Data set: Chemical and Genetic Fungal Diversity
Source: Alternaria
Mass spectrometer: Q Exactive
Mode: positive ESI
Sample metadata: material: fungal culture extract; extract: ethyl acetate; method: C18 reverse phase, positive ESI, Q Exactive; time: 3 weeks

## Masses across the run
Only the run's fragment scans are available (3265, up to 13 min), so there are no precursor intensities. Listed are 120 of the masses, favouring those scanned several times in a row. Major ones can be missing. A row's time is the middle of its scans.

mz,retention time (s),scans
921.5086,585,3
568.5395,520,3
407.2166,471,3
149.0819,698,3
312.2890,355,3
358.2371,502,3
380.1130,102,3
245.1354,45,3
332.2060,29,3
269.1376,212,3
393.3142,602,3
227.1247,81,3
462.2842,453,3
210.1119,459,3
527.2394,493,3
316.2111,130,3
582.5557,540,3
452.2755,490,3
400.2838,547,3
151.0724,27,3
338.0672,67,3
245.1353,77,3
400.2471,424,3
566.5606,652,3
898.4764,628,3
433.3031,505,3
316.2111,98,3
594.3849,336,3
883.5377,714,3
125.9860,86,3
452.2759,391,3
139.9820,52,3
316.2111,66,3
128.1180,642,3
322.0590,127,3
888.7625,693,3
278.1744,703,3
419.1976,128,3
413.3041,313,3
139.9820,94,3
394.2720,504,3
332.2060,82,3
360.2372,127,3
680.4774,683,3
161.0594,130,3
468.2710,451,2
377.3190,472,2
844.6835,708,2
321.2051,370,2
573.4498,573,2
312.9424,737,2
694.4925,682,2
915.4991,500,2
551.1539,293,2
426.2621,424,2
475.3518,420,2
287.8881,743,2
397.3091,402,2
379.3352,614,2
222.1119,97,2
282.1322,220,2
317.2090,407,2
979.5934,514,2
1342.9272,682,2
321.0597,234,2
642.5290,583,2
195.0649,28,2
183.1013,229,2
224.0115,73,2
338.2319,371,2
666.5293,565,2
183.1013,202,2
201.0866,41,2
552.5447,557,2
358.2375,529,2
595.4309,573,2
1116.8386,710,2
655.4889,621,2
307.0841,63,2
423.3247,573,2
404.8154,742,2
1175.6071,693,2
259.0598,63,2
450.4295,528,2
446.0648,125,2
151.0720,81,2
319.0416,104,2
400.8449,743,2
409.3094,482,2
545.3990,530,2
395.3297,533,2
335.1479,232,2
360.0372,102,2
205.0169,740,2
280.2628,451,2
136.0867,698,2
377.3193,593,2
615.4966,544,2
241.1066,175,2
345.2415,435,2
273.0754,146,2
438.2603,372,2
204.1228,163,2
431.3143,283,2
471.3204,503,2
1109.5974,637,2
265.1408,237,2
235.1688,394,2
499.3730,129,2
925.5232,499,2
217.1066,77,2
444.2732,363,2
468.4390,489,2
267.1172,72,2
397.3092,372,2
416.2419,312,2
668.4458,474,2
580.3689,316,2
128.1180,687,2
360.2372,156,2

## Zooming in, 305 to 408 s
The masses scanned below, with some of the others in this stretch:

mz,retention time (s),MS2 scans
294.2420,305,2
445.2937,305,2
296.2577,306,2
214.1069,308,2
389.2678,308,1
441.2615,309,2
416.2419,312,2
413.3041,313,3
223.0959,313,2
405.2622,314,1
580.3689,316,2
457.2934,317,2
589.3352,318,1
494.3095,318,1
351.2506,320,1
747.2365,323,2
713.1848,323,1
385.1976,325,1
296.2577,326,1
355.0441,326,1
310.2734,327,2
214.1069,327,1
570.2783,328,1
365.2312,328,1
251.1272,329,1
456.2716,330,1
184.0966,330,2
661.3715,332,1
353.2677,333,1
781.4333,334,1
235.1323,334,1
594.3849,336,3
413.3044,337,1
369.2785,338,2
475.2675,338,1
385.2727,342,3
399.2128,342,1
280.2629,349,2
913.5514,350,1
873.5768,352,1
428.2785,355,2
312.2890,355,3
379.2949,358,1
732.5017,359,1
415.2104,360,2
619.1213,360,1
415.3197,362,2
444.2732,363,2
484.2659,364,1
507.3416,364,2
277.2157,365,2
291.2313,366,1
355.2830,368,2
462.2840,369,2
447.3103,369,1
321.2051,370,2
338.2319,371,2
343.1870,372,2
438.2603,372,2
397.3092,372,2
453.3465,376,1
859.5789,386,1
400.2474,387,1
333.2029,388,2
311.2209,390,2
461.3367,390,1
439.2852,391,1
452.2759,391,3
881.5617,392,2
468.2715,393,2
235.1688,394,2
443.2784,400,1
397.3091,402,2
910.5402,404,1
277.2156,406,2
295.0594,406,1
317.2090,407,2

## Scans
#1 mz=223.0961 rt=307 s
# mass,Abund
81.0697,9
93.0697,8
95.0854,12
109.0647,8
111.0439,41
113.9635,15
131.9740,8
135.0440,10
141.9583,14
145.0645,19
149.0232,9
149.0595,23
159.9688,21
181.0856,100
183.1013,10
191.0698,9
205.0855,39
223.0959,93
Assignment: Composition C12H15O4+; not identified further. Estimated probability 1.00.
Peak formulas, by exact mass: 223.0959: precursor; 205.0855: C12H13O3+ (H2O lost); 191.0698: C11H11O3+ (CH4O lost); 181.0856: C10H13O3+ (C2H2O lost); 149.0595: C9H9O2+ (C3H6O2 lost); 149.0232: C8H5O3+ (C4H10O lost); 145.0645: C10H9O+ (C2H6O3 lost); 135.0440: C8H7O2+ (C4H8O2 lost); 111.0439: C6H7O2+ (C6H8O2 lost); 109.0647: C7H9O+ (C5H6O3 lost); 95.0854: C7H11+ (C5H4O4 lost); 93.0697: C7H9+ (C5H6O4 lost); 81.0697: C6H9+ (C6H6O4 lost)

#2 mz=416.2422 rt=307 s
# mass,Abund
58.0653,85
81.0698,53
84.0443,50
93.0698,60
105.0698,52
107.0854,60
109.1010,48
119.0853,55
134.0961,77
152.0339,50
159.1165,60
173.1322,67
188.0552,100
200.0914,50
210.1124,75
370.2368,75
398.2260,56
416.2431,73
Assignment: Composition C24H34NO5+; not identified further. Estimated probability 0.92.
Peak formulas, by exact mass: 416.2431: precursor; 370.2368: C23H32NO3+ (CH2O2 lost); 210.1124: C11H16NO3+; 200.0914: C9H14NO4+; 188.0552: C7H10NO5+; 173.1322: C13H17+; 159.1165: C12H15+; 152.0339: C7H6NO3+; 134.0961: C9H12N+; 119.0853: C9H11+; 109.1010: C8H13+; 107.0854: C8H11+; 105.0698: C8H9+; 93.0698: C7H9+; 84.0443: C4H6NO+; 81.0698: C6H9+; 58.0653: C3H8N+

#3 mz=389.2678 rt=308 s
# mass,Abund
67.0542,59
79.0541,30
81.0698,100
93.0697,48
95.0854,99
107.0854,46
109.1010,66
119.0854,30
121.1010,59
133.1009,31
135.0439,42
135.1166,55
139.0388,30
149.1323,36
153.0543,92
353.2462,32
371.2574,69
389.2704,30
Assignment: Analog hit: ChenoDeoxyCholic acid | CC(CCC(=O)O)C1CCC2C3C(O)CC4CC(O)CCC4(C)C3CCC12C | [M+H-H2O]+ | delta +13.9793 | +O -H2. Ion formula C24H37O4+. Treat the relationship as a lead only.
Peak formulas, by exact mass: 389.2704: precursor; 371.2574: C24H35O3+ (H2O lost); 353.2462: C24H33O2+ (2 H2O lost); 149.1323: C11H17+; 135.1166: C10H15+; 133.1009: C10H13+; 119.0854: C9H11+; 109.1010: C8H13+; 107.0854: C8H11+; 95.0854: C7H11+; 93.0697: C7H9+; 81.0698: C6H9+; 79.0541: C6H7+; 67.0542: C5H7+

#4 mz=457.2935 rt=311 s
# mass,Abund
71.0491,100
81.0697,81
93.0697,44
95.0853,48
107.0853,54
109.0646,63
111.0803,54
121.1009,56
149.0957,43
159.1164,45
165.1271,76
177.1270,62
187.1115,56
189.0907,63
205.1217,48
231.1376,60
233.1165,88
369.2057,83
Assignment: Composition C28H41O5+; not identified further. Estimated probability 0.98.
Peak formulas, by exact mass: 369.2057: C23H29O4+ (C5H12O lost); 233.1165: C14H17O3+; 231.1376: C15H19O2+; 205.1217: C13H17O2+; 189.0907: C12H13O2+; 187.1115: C13H15O+; 177.1270: C12H17O+; 165.1271: C11H17O+; 159.1164: C12H15+; 149.0957: C10H13O+; 111.0803: C7H11O+; 109.0646: C7H9O+; 107.0853: C8H11+; 95.0853: C7H11+; 93.0697: C7H9+; 81.0697: C6H9+; 71.0491: C4H7O+

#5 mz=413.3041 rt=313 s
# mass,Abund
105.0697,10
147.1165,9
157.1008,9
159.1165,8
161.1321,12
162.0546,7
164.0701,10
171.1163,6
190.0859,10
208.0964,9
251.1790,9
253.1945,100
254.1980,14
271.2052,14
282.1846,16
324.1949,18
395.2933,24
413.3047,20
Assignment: Composition C27H41O3+; not identified further. Estimated probability 0.99.
Peak formulas, by exact mass: 413.3047: precursor; 395.2933: C27H39O2+ (H2O lost); 271.2052: C19H27O+ (C8H14O2 lost); 253.1945: C19H25+ (C8H16O3 lost); 251.1790: C19H23+ (C8H18O3 lost); 171.1163: C13H15+; 161.1321: C12H17+; 159.1165: C12H15+; 157.1008: C12H13+; 147.1165: C11H15+; 105.0697: C8H9+

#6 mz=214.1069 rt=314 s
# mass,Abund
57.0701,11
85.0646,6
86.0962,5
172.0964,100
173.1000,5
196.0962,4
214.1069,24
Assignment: Composition C10H16NO4+; not identified further. Estimated probability 1.00.
Peak formulas, by exact mass: 214.1069: precursor; 196.0962: C10H14NO3+ (H2O lost); 172.0964: C8H14NO3+ (C2H2O lost); 86.0962: C5H12N+ (C5H4O4 lost); 85.0646: C5H9O+ (C5H7NO3 lost); 57.0701: C4H9+ (C6H7NO4 lost)

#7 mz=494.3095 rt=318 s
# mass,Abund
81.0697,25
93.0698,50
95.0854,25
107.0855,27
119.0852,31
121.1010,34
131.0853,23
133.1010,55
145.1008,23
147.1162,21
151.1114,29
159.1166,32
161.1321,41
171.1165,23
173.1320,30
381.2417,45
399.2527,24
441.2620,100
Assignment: C27H44NO7+; most likely C27H40O7 as [M+NH4]+. No structure assigned. Estimated probability 0.96.
Peak formulas, by exact mass: 441.2620: C27H37O5+ (2 H2O + NH3 lost); 399.2527: C25H35O4+; 381.2417: C25H33O3+; 173.1320: C13H17+; 171.1165: C13H15+; 161.1321: C12H17+; 159.1166: C12H15+; 151.1114: C10H15O+; 147.1162: C11H15+; 145.1008: C11H13+; 133.1010: C10H13+; 131.0853: C10H11+; 119.0852: C9H11+; 107.0855: C8H11+; 95.0854: C7H11+; 93.0698: C7H9+; 81.0697: C6H9+

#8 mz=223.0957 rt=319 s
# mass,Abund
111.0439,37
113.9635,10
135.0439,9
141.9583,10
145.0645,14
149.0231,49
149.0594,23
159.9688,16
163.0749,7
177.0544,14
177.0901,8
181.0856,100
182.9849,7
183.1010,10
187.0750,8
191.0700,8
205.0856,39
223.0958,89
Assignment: C12H15O4+; most likely C12H14O4 as [M+H]+. No structure assigned. Estimated probability 0.88.
Peak formulas, by exact mass: 223.0958: precursor; 205.0856: C12H13O3+ (H2O lost); 191.0700: C11H11O3+ (CH4O lost); 187.0750: C12H11O2+ (2 H2O lost); 181.0856: C10H13O3+ (C2H2O lost); 177.0901: C11H13O2+ (CH2O2 lost); 177.0544: C10H9O3+ (C2H6O lost); 163.0749: C10H11O2+ (C2H4O2 lost); 149.0594: C9H9O2+ (C3H6O2 lost); 149.0231: C8H5O3+ (C4H10O lost); 145.0645: C10H9O+ (C2H6O3 lost); 135.0439: C8H7O2+ (C4H8O2 lost); 111.0439: C6H7O2+ (C6H8O2 lost)

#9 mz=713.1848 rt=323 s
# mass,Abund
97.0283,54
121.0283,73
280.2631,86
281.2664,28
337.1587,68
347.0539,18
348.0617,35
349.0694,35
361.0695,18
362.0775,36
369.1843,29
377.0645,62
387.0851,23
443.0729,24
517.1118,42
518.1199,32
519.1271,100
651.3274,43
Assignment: Low-mass fragments fit 97.0283 C5H5O2+. No confident formula. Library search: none.

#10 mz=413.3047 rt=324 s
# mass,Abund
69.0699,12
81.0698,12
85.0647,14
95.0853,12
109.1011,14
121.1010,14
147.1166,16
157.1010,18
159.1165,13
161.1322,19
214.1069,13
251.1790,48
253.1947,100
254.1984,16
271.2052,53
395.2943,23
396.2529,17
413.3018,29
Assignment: Composition C27H41O3+; not identified further. Estimated probability 0.99. Class: Steroids and steroid derivatives.
Peak formulas, by exact mass: 413.3018: precursor; 395.2943: C27H39O2+ (H2O lost); 271.2052: C19H27O+ (C8H14O2 lost); 253.1947: C19H25+ (C8H16O3 lost); 251.1790: C19H23+ (C8H18O3 lost); 161.1322: C12H17+; 159.1165: C12H15+; 157.1010: C12H13+; 147.1166: C11H15+; 109.1011: C8H13+; 95.0853: C7H11+; 85.0647: C5H9O+; 81.0698: C6H9+; 69.0699: C5H9+

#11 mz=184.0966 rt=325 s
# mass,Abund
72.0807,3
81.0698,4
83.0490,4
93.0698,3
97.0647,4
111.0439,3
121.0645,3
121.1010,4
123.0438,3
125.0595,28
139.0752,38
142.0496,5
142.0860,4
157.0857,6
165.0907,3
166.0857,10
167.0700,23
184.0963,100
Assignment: C9H14NO3+; most likely C9H13NO3 as [M+H]+. No structure assigned. Estimated probability 0.91.
Peak formulas, by exact mass: 184.0963: precursor; 167.0700: C9H11O3+ (NH3 lost); 166.0857: C9H12NO2+ (H2O lost); 157.0857: C8H13O3+ (HCN lost); 142.0860: C7H12NO2+ (C2H2O lost); 142.0496: C6H8NO3+ (C3H6 lost); 139.0752: C8H11O2+ (CH3NO lost); 125.0595: C7H9O2+ (C2H5NO lost); 123.0438: C7H7O2+ (C2H7NO lost); 121.0645: C8H9O+ (CH5NO2 lost); 111.0439: C6H7O2+ (C3H7NO lost); 97.0647: C6H9O+ (C3H5NO2 lost); 93.0698: C7H9+ (C2H5NO3 lost); 83.0490: C5H7O+ (C4H7NO2 lost); 81.0698: C6H9+ (C3H5NO3 lost); 72.0807: C4H10N+ (C5H4O3 lost)
Possible structures for C9H13NO3 [M+H]+ (probability): 15% 3-Aipta, CC(=O)C1=C(O)C(C(C)C)NC1=O; 85% other

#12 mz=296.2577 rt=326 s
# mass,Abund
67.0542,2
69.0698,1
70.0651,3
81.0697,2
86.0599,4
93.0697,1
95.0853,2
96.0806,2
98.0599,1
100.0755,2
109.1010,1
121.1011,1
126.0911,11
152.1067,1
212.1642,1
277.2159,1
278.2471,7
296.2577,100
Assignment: Composition C18H34NO2+; not identified further. Estimated probability 1.00.
Peak formulas, by exact mass: 296.2577: precursor; 278.2471: C18H32NO+ (H2O lost); 212.1642: C12H22NO2+ (C6H12 lost); 152.1067: C9H14NO+ (C9H20O lost); 126.0911: C7H12NO+ (C11H22O lost); 109.1010: C8H13+ (C10H21NO2 lost); 100.0755: C5H10NO+ (C13H24O lost); 98.0599: C5H8NO+ (C13H26O lost); 96.0806: C6H10N+; 95.0853: C7H11+; 93.0697: C7H9+; 86.0599: C4H8NO+; 81.0697: C6H9+; 70.0651: C4H8N+; 69.0698: C5H9+; 67.0542: C5H7+

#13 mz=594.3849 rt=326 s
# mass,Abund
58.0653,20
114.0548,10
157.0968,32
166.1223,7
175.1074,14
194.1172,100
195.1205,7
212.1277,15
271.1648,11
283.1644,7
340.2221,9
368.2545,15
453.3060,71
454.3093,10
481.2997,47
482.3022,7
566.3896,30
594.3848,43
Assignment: C30H52N5O7+; most likely C30H51N5O7 as [M+H]+. No structure assigned. Estimated probability 1.00. Class: Peptidomimetics.
Peak formulas, by exact mass: 594.3848: precursor; 566.3896: C29H52N5O6+ (CO lost); 481.2997: C24H41N4O6+ (C6H11NO lost); 453.3060: C23H41N4O5+ (C7H11NO2 lost); 368.2545: C19H34N3O4+; 340.2221: C17H30N3O4+; 283.1644: C14H23N2O4+; 271.1648: C13H23N2O4+; 212.1277: C11H18NO3+; 194.1172: C11H16NO2+; 175.1074: C7H15N2O3+; 166.1223: C10H16NO+; 157.0968: C7H13N2O2+; 114.0548: C5H8NO2+; 58.0653: C3H8N+
Possible structures for C30H51N5O7 [M+H]+ (probability): 11% Destruxin B, CCC(C)C1N=C(O)C2CCCN2C(=O)C(CC(C)C)OC(=O)CCN=C(O)C(C)N(C)C(=O)C(C(C)C)N(C)C1=O; 4% Bursaphelocide-B, CCC(C)C1N=C(O)C2CCCN2C(=O)C(C(C)CC)OC(=O)CCN=C(O)C(C)N(C)C(=O)C(C(C)C)N(C)C1=O; 85% other

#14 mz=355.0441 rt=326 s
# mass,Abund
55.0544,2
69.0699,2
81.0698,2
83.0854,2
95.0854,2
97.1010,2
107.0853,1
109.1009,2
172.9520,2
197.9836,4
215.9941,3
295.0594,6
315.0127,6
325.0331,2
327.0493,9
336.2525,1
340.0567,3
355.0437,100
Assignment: Tentative composition C18H11O8+.

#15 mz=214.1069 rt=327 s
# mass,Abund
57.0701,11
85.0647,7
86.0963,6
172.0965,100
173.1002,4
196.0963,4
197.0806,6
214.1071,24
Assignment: Composition C10H16NO4+; not identified further. Estimated probability 1.00.
Peak formulas, by exact mass: 214.1071: precursor; 197.0806: C10H13O4+ (NH3 lost); 196.0963: C10H14NO3+ (H2O lost); 172.0965: C8H14NO3+ (C2H2O lost); 86.0963: C5H12N+ (C5H4O4 lost); 85.0647: C5H9O+ (C5H7NO3 lost); 57.0701: C4H9+ (C6H7NO4 lost)

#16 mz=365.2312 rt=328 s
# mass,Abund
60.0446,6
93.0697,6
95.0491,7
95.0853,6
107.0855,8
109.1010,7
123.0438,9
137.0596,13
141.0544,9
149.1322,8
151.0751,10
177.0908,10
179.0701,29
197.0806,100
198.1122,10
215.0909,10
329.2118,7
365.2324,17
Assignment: Composition C21H33O5+; not identified further. Estimated probability 1.00.
Peak formulas, by exact mass: 365.2324: precursor; 329.2118: C21H29O3+ (2 H2O lost); 215.0909: C10H15O5+ (C11H18 lost); 197.0806: C10H13O4+ (C11H20O lost); 179.0701: C10H11O3+ (C11H22O2 lost); 177.0908: C11H13O2+ (C10H20O3 lost); 151.0751: C9H11O2+; 149.1322: C11H17+; 141.0544: C7H9O3+; 137.0596: C8H9O2+; 123.0438: C7H7O2+; 109.1010: C8H13+; 107.0855: C8H11+; 95.0853: C7H11+; 95.0491: C6H7O+; 93.0697: C7H9+

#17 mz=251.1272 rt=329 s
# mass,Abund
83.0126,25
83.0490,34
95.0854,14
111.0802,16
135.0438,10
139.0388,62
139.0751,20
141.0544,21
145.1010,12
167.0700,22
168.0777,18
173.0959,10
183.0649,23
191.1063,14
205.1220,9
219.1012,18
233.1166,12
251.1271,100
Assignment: C14H19O4+; most likely C14H18O4 as [M+H]+. No structure assigned. Estimated probability 0.85.
Peak formulas, by exact mass: 251.1271: precursor; 233.1166: C14H17O3+ (H2O lost); 219.1012: C13H15O3+ (CH4O lost); 205.1220: C13H17O2+ (CH2O2 lost); 191.1063: C12H15O2+ (C2H4O2 lost); 183.0649: C9H11O4+ (C5H8 lost); 173.0959: C12H13O+ (C2H6O3 lost); 168.0777: C9H12O3+•; 167.0700: C9H11O3+ (C5H8O lost); 145.1010: C11H13+ (C3H6O4 lost); 141.0544: C7H9O3+ (C7H10O lost); 139.0751: C8H11O2+ (C6H8O2 lost); 139.0388: C7H7O3+ (C7H12O lost); 135.0438: C8H7O2+ (C6H12O2 lost); 111.0802: C7H11O+ (C7H8O3 lost); 95.0854: C7H11+ (C7H8O4 lost); 83.0490: C5H7O+ (C9H12O3 lost); 83.0126: C4H3O2+ (C10H16O2 lost)

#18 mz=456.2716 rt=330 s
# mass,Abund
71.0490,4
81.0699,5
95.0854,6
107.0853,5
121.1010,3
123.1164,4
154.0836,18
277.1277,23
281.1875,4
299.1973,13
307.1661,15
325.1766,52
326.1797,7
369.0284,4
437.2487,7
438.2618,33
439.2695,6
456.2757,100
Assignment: Tentative composition C27H38NO5+. A better scan would help confirm this.

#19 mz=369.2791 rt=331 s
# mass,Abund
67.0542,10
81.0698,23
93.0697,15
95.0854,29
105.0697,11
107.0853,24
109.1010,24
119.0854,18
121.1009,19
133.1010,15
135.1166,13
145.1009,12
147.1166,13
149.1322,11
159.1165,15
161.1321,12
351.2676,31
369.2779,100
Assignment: Composition C25H37O2+; not identified further. Estimated probability 1.00.
Peak formulas, by exact mass: 369.2779: precursor; 351.2676: C25H35O+ (H2O lost); 161.1321: C12H17+; 159.1165: C12H15+; 149.1322: C11H17+; 147.1166: C11H15+; 145.1009: C11H13+; 135.1166: C10H15+; 133.1010: C10H13+; 119.0854: C9H11+; 109.1010: C8H13+; 107.0853: C8H11+; 105.0697: C8H9+; 95.0854: C7H11+; 93.0697: C7H9+; 81.0698: C6H9+; 67.0542: C5H7+

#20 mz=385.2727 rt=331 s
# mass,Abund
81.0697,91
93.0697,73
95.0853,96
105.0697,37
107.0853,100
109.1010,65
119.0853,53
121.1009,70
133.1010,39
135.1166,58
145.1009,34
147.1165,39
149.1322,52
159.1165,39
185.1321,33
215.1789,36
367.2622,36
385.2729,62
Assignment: Composition C25H37O3+; not identified further. Estimated probability 1.00. Class: Prenol lipids.
Peak formulas, by exact mass: 385.2729: precursor; 367.2622: C25H35O2+ (H2O lost); 215.1789: C16H23+ (C9H14O3 lost); 185.1321: C14H17+; 159.1165: C12H15+; 149.1322: C11H17+; 147.1165: C11H15+; 145.1009: C11H13+; 135.1166: C10H15+; 133.1010: C10H13+; 119.0853: C9H11+; 109.1010: C8H13+; 107.0853: C8H11+; 105.0697: C8H9+; 95.0853: C7H11+; 93.0697: C7H9+; 81.0697: C6H9+

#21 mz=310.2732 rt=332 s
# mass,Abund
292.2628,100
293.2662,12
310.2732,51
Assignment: Composition C19H36NO2+; not identified further. Estimated probability 1.00.
Peak formulas, by exact mass: 310.2732: precursor; 292.2628: C19H34NO+ (H2O lost)

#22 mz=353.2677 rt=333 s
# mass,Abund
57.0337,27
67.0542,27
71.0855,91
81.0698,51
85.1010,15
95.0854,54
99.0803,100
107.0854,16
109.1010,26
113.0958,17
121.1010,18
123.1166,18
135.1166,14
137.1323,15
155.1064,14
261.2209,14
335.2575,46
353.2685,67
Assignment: Composition C21H37O4+; not identified further. Estimated probability 1.00.
Peak formulas, by exact mass: 353.2685: precursor; 335.2575: C21H35O3+ (H2O lost); 261.2209: C18H29O+ (C3H8O3 lost); 155.1064: C9H15O2+ (C12H22O2 lost); 137.1323: C10H17+; 135.1166: C10H15+; 123.1166: C9H15+; 113.0958: C7H13O+; 109.1010: C8H13+; 107.0854: C8H11+; 99.0803: C6H11O+; 95.0854: C7H11+; 85.1010: C6H13+; 81.0698: C6H9+; 71.0855: C5H11+; 67.0542: C5H7+; 57.0337: C3H5O+

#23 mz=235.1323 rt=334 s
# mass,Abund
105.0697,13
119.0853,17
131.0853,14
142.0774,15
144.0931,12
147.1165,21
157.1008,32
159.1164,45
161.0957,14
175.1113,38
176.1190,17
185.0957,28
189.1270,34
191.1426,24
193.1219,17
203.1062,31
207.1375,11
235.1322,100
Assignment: Composition C14H19O3+; not identified further. Estimated probability 1.00.
Peak formulas, by exact mass: 235.1322: precursor; 207.1375: C13H19O2+ (CO lost); 203.1062: C13H15O2+ (CH4O lost); 193.1219: C12H17O2+ (C2H2O lost); 191.1426: C13H19O+ (CO2 lost); 189.1270: C13H17O+ (CH2O2 lost); 185.0957: C13H13O+; 176.1190: C12H16O+•; 175.1113: C12H15O+ (C2H4O2 lost); 161.0957: C11H13O+ (C3H6O2 lost); 159.1164: C12H15+ (C2H4O3 lost); 157.1008: C12H13+ (C2H6O3 lost); 147.1165: C11H15+ (C3H4O3 lost); 144.0931: C11H12+•; 142.0774: C11H10+•; 131.0853: C10H11+ (C4H8O3 lost); 119.0853: C9H11+ (C5H8O3 lost); 105.0697: C8H9+ (C6H10O3 lost)

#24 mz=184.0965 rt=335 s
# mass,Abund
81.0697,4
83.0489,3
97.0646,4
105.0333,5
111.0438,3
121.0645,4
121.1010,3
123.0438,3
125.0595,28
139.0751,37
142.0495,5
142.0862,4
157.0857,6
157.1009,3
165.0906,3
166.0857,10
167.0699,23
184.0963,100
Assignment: Composition C9H14NO3+; not identified further. Estimated probability 1.00.
Peak formulas, by exact mass: 184.0963: precursor; 167.0699: C9H11O3+ (NH3 lost); 166.0857: C9H12NO2+ (H2O lost); 157.0857: C8H13O3+ (HCN lost); 142.0862: C7H12NO2+ (C2H2O lost); 142.0495: C6H8NO3+ (C3H6 lost); 139.0751: C8H11O2+ (CH3NO lost); 125.0595: C7H9O2+ (C2H5NO lost); 123.0438: C7H7O2+ (C2H7NO lost); 121.0645: C8H9O+ (CH5NO2 lost); 111.0438: C6H7O2+ (C3H7NO lost); 105.0333: C7H5O+; 97.0646: C6H9O+ (C3H5NO2 lost); 83.0489: C5H7O+ (C4H7NO2 lost); 81.0697: C6H9+ (C3H5NO3 lost)

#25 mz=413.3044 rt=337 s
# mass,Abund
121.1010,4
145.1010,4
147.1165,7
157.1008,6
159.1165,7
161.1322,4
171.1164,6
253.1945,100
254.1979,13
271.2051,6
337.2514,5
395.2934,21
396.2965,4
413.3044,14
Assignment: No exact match. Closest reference: diosgenin, CC1CCC2(OC1)OC1CC3C4CC=C5CC(O)CCC5(C)C4CCC3(C)C1C2C ([M+H-H2O]+ 397.3101), shifted by +15.9949 (+O). That gives C27H41O3+. The formula is firmer than the structure.
Peak formulas, by exact mass: 413.3044: precursor; 395.2934: C27H39O2+ (H2O lost); 271.2051: C19H27O+ (C8H14O2 lost); 253.1945: C19H25+ (C8H16O3 lost); 171.1164: C13H15+; 161.1322: C12H17+; 159.1165: C12H15+; 157.1008: C12H13+; 147.1165: C11H15+; 145.1010: C11H13+

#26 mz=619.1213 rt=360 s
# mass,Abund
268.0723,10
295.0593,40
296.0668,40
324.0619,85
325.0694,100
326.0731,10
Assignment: Ranked ion formulas (unconfirmed): C35H23O11+ 0.57. Top candidate: [M+H]+ of C35H22O11. Under C35H23O11+: fragment formulas: 325.0694 C18H13O6+, 295.0593 C17H11O5+. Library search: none.

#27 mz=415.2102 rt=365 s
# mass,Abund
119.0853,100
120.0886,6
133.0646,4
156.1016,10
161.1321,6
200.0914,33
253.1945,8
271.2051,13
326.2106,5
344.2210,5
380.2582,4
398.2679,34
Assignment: Composition C24H31O6+; not identified further. Estimated probability 0.96.
Peak formulas, by exact mass: 271.2051: C19H27O+ (C5H4O5 lost); 253.1945: C19H25+ (C5H6O6 lost); 161.1321: C12H17+; 133.0646: C9H9O+; 119.0853: C9H11+

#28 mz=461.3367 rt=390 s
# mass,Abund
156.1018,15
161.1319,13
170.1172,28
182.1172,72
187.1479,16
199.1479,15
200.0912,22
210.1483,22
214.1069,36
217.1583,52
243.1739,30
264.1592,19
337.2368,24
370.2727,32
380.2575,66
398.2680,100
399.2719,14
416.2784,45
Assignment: Tentative composition C27H45N2O4+. Estimated probability 0.68.
Peak formulas, by exact mass: 416.2784: C25H38NO4+ (C2H7N lost); 398.2680: C25H36NO3+; 380.2575: C25H34NO2+; 370.2727: C24H36NO2+ (C3H9NO2 lost); 337.2368: C20H33O4+ (C7H12N2 lost); 264.1592: C15H22NO3+ (C12H23NO lost); 243.1739: C17H23O+; 217.1583: C15H21O+; 214.1069: C10H16NO4+; 210.1483: C12H20NO2+; 200.0912: C9H14NO4+; 199.1479: C15H19+; 187.1479: C14H19+; 182.1172: C10H16NO2+; 170.1172: C9H16NO2+; 161.1319: C12H17+; 156.1018: C8H14NO2+

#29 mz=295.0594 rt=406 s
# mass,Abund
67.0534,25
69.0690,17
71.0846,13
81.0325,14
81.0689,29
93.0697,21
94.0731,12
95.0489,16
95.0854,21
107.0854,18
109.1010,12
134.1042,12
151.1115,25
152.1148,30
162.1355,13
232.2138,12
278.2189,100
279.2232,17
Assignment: Low-mass fragments fit 109.1010 C8H13+, 107.0854 C8H11+, 95.0854 C7H11+, 95.0489 C6H7O+, 93.0697 C7H9+. No confident formula. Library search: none.

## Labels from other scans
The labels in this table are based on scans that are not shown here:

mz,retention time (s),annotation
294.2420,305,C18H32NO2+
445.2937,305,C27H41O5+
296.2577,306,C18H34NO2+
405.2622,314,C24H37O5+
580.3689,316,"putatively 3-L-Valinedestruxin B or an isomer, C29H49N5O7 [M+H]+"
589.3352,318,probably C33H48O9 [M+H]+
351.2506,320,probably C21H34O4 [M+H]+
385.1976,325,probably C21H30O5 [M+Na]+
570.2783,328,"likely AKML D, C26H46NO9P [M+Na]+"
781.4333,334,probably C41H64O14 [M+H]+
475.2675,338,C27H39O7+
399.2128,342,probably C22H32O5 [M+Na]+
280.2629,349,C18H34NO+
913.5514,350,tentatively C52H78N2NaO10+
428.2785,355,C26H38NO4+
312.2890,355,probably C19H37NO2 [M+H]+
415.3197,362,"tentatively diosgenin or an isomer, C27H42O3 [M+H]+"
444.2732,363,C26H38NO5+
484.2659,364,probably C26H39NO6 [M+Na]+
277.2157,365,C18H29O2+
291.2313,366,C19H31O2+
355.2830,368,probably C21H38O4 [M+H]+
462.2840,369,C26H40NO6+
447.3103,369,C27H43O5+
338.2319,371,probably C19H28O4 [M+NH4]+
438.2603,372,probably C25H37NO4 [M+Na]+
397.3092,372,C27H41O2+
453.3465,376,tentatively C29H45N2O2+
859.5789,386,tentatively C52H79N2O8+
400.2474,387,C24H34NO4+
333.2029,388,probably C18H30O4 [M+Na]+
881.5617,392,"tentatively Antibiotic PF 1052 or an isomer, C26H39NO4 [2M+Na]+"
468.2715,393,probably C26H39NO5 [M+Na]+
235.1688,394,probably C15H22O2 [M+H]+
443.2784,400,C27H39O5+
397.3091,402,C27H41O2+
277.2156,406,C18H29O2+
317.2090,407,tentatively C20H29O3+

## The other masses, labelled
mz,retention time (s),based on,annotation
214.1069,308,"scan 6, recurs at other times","C10H16NO4+ (perhaps background, or a peak's tail)"
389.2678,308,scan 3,C24H37O4+
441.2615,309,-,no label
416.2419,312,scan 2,C24H34NO5+
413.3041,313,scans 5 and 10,C27H41O3+
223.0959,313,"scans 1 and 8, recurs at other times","probably C12H14O4 [M+H]+ (perhaps background, or a peak's tail)"
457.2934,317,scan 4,C28H41O5+
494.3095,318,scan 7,probably C27H40O7 [M+NH4]+
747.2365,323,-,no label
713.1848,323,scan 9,no label
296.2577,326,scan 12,C18H34NO2+
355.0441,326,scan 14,tentatively C18H11O8+
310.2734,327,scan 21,C19H36NO2+
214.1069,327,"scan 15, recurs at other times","C10H16NO4+ (perhaps background, or a peak's tail)"
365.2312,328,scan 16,C21H33O5+
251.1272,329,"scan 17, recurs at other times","probably C14H18O4 [M+H]+ (perhaps background, or a peak's tail)"
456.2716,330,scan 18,tentatively C27H38NO5+
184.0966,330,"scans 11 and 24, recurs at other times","probably C9H13NO3 [M+H]+ (perhaps background, or a peak's tail)"
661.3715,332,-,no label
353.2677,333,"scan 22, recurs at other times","C21H37O4+ (perhaps background, or a peak's tail)"
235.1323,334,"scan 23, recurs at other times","C14H19O3+ (perhaps background, or a peak's tail)"
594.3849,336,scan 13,probably C30H51N5O7 [M+H]+
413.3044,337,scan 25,C27H41O3+
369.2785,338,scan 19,C25H37O2+
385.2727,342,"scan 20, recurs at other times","C25H37O3+ (perhaps background, or a peak's tail)"
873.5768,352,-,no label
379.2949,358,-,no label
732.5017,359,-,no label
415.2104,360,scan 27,C24H31O6+
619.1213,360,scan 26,no label
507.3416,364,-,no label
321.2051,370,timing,probably [M+H]+ of the molecule that gives 338.2319 (C19H28O4)
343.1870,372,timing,probably [M+Na]+ of the molecule that gives 338.2319 (C19H28O4)
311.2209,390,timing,probably [M+H]+ of the molecule that gives 333.2029 (C18H30O4)
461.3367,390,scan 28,tentatively C27H45N2O4+
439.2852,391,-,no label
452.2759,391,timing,probably [M+Na]+ of the molecule that gives 881.5617 (tentatively Antibiotic PF 1052 or an isomer)
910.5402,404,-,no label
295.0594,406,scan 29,no label

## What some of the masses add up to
- At 371 s, 3 masses probably come from one molecule, C19H28O4: 338.2319 [M+NH4]+, 321.2051 [M+H]+ and 343.1870 [M+Na]+.
- At 388 s, 2 masses probably come from one molecule, C18H30O4: 333.2029 [M+Na]+ and 311.2209 [M+H]+.
- At 392 s, 2 masses probably come from one molecule, tentatively Antibiotic PF 1052 or an isomer (C26H39NO4): 881.5617 [2M+Na]+ and 452.2759 [M+Na]+.